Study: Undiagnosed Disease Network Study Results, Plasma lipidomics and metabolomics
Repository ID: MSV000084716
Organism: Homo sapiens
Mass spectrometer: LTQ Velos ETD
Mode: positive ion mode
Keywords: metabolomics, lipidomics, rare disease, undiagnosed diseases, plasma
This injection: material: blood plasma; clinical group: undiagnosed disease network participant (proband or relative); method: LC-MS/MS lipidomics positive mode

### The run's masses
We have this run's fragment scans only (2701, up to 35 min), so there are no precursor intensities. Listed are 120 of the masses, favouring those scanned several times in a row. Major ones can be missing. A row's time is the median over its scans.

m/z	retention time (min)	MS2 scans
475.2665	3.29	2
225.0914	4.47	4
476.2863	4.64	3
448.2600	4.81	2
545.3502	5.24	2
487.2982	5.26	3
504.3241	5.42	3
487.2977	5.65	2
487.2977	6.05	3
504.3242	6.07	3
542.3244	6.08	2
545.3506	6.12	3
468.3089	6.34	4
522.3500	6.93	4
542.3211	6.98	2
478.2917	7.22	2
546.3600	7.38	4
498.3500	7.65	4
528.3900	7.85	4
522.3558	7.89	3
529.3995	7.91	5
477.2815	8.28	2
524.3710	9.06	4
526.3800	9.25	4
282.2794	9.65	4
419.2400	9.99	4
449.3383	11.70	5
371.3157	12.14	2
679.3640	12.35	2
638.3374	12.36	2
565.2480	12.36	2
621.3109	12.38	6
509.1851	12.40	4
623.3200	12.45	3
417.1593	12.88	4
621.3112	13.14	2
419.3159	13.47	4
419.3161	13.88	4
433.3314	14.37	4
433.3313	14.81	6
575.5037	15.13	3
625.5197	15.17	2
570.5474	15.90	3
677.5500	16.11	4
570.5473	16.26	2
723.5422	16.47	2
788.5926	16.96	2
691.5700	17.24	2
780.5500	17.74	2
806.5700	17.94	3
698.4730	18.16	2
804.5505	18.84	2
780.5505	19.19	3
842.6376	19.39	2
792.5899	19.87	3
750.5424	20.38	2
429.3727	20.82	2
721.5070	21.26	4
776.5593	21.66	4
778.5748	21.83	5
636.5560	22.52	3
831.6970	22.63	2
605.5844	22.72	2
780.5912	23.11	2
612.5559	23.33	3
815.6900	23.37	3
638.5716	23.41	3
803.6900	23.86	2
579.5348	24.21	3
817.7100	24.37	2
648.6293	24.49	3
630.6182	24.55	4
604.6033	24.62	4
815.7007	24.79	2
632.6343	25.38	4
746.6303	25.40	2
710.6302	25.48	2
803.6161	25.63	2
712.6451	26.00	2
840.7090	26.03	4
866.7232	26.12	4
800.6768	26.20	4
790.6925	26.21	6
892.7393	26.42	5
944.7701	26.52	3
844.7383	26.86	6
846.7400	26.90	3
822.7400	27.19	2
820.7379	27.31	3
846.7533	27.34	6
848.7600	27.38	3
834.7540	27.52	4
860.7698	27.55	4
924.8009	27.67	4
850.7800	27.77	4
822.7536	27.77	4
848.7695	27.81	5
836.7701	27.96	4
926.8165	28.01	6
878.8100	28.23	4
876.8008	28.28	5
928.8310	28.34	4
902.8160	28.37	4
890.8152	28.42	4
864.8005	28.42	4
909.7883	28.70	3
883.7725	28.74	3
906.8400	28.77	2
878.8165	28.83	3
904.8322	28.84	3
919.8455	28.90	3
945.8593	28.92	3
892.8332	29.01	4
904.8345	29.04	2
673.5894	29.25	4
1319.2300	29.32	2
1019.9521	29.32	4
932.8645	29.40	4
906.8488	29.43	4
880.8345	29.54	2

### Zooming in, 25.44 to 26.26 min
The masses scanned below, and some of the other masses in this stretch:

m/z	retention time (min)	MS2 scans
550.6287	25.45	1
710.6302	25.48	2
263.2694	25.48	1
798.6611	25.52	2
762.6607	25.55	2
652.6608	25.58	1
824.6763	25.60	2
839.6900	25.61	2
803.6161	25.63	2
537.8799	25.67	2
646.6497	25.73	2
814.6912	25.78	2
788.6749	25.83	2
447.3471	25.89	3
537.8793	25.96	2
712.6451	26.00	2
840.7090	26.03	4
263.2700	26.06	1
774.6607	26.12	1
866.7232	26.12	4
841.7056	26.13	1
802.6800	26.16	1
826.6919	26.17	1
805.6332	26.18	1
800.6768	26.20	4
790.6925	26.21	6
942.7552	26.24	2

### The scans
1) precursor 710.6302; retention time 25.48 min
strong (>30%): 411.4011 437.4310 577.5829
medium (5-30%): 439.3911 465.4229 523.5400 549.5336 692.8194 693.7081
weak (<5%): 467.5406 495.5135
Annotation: Ion formula probably C43H84NO6+. This scan alone may not settle the call.

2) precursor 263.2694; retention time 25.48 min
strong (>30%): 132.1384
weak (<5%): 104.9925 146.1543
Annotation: Ion formula probably C14H35N2O2+. Estimated probability 0.74.
Peak formulas, by exact mass:
132.1384: C7H18NO+

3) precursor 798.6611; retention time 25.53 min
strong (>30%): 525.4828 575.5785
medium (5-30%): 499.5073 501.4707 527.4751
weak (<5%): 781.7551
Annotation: Ion formula probably C50H88NO6+.
Peak formulas, by exact mass:
499.5073: C32H67O3+
575.5785: C39H75O2+

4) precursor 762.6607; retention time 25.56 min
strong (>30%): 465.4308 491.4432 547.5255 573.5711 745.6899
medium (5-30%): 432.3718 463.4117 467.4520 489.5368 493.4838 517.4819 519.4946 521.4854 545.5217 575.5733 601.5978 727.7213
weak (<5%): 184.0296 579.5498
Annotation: Ion formula probably C47H88NO6+. This scan alone may not settle the call.

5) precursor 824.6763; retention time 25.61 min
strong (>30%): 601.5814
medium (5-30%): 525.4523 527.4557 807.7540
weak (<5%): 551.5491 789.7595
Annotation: Composition C52H90NO6+; not identified further. This scan alone may not settle the call. Estimated probability 0.97.
Peak formulas, by exact mass:
525.4523: C32H61O5+
601.5814: C40H75NO2+•

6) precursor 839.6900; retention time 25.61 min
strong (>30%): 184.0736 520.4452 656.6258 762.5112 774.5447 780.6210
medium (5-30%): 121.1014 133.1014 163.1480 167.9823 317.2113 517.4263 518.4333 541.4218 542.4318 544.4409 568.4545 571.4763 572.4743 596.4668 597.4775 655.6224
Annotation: By mass alone: 163.1480 C12H19+, 133.1014 C10H13+, 121.1014 C9H13+.

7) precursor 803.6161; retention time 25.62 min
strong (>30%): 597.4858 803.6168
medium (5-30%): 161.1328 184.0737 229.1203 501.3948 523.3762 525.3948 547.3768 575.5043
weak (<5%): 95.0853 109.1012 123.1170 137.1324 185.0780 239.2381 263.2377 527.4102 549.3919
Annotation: C50H84NaO6+; most likely C50H84O6 as [M+Na]+. No structure assigned. Estimated probability 0.78.
Peak formulas, by exact mass:
161.1328: C12H17+
229.1203: C13H18NaO2+
501.3948: C32H53O4+
525.3948: C34H53O4+
547.3768: C34H52NaO4+
575.5043: C37H67O4+
803.6168: C50H84NaO6+ (precursor)

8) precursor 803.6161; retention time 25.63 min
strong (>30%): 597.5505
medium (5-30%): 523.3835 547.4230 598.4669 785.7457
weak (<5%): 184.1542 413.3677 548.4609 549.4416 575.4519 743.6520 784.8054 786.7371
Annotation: Ion formula probably C50H84NaO6+. This scan alone may not settle the call.

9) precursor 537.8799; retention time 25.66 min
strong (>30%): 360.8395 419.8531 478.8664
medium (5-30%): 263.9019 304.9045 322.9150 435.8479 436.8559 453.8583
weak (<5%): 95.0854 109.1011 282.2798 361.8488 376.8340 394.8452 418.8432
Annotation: Likely inorganic or metal-containing ion. Estimated probability 0.80.

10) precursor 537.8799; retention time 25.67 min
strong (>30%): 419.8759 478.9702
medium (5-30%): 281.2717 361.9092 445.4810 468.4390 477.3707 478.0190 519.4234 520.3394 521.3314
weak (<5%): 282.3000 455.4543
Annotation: Likely inorganic or metal-containing ion. This scan alone may not settle the call. Estimated probability 0.78.

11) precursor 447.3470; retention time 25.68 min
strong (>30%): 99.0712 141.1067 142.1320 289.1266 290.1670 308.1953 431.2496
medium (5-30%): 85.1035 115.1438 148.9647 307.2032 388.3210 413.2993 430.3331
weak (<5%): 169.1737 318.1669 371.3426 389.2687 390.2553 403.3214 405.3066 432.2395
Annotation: Ion formula probably C28H47O4+. This scan alone may not settle the call. Much of the strong signal is not assigned to this ion.

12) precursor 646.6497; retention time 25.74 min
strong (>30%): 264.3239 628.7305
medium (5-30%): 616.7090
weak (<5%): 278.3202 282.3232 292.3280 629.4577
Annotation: Composition C43H84NO2+; not identified further. This scan alone may not settle the call. Much of the strong signal is not assigned to this ion.

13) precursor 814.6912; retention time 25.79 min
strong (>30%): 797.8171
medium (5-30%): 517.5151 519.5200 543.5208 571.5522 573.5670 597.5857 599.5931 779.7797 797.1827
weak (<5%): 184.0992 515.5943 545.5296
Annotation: Ion formula probably C51H92NO6+. This scan alone may not settle the call. Much of the strong signal is not assigned to this ion.

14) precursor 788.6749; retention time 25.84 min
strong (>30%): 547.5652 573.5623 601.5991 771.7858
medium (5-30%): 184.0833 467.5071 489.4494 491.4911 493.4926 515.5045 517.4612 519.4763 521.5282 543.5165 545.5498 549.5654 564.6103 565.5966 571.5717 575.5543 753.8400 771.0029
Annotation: Ion formula probably C49H90NO6+.

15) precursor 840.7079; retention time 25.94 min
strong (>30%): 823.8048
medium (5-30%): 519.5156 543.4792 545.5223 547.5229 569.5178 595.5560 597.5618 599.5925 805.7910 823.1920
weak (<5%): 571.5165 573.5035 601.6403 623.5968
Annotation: Ion formula probably C53H94NO6+. Much of the strong signal is not assigned to this ion.

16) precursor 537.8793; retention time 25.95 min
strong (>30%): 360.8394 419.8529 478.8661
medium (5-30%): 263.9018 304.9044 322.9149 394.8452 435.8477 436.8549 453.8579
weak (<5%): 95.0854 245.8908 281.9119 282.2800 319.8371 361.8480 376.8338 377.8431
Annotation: Likely inorganic or metal-containing ion. Estimated probability 0.80.

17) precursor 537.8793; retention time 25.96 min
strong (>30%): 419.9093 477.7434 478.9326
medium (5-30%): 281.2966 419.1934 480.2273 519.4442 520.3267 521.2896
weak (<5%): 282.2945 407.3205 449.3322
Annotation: Likely inorganic or metal-containing ion. This scan alone may not settle the call. Estimated probability 0.78.

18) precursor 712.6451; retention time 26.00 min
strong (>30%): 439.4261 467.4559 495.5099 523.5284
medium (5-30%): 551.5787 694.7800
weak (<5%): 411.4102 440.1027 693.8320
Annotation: Composition C43H86NO6+; not identified further. This scan alone may not settle the call.

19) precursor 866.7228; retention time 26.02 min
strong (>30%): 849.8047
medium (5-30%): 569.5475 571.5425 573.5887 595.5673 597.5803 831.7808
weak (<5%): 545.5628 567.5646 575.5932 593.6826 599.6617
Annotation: Ion formula probably C55H96NO6+. Much of the strong signal is not assigned to this ion.

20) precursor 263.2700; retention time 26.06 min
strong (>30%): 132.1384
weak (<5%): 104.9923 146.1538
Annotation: Ion formula probably C14H35N2O2+. Estimated probability 0.74.
Peak formulas, by exact mass:
132.1384: C7H18NO+

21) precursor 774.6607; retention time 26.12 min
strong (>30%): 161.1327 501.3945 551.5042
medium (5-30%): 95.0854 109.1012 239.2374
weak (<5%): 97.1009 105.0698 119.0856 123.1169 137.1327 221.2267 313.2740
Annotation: C48H88NO6+; most likely C48H84O6 as [M+NH4]+. No structure assigned. Estimated probability 1.00. Class: Glycerolipids.
Peak formulas, by exact mass:
95.0854: C7H11+
109.1012: C8H13+
119.0856: C9H11+
123.1169: C9H15+
161.1327: C12H17+
239.2374: C16H31O+
501.3945: C32H53O4+
551.5042: C35H67O4+

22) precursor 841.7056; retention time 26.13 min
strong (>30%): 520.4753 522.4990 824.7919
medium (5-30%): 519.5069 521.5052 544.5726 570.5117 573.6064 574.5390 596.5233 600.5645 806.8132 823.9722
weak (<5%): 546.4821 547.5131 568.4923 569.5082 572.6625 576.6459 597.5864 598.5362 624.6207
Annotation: Ion formula probably C53H94NO6+. The selected precursor is its M+1 isotope peak.

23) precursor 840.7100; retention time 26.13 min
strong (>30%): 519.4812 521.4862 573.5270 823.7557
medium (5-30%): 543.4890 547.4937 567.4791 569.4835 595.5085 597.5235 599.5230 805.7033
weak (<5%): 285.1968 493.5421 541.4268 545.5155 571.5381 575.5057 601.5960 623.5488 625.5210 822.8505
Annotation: Ion formula probably C53H94NO6+. This scan alone may not settle the call. Much of the strong signal is not assigned to this ion.

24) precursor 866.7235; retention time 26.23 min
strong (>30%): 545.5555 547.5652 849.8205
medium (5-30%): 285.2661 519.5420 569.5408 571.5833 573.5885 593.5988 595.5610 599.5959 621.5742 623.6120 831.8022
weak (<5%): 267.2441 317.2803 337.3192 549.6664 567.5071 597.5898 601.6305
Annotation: Ion formula probably C55H96NO6+. This scan alone may not settle the call.

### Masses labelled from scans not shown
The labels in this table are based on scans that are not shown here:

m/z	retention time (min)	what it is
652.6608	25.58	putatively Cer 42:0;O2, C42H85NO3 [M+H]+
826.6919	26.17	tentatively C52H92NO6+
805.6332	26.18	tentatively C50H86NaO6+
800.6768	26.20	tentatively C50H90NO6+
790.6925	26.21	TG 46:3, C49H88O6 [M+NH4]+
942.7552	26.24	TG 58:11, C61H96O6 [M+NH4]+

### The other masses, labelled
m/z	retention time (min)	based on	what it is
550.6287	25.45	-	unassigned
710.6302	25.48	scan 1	tentatively C43H84NO6+
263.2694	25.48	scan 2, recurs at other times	tentatively C14H35N2O2+ (perhaps background, or a peak's tail)
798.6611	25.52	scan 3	tentatively C50H88NO6+
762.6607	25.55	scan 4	tentatively C47H88NO6+
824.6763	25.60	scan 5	probably C52H90NO6+
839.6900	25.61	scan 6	unassigned
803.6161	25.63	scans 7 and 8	probably C50H84O6 [M+Na]+
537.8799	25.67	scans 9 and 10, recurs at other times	probably an inorganic or metal-containing ion (perhaps background, or a peak's tail)
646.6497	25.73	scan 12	probably C43H84NO2+ (the spectrum may be mixed)
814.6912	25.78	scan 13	tentatively C51H92NO6+ (the spectrum may be mixed)
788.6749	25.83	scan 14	tentatively C49H90NO6+
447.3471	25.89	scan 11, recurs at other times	tentatively C28H47O4+ (the spectrum may be mixed) (perhaps background, or a peak's tail)
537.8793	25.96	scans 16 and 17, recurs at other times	probably an inorganic or metal-containing ion (perhaps background, or a peak's tail)
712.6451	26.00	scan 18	probably C43H86NO6+
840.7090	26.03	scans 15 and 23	tentatively C53H94NO6+ (the spectrum may be mixed)
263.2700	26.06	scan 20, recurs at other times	tentatively C14H35N2O2+ (perhaps background, or a peak's tail)
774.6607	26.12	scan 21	probably C48H84O6 [M+NH4]+
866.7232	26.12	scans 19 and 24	tentatively C55H96NO6+ (the spectrum may be mixed)
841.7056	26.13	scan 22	perhaps an isotope peak of C53H94NO6+
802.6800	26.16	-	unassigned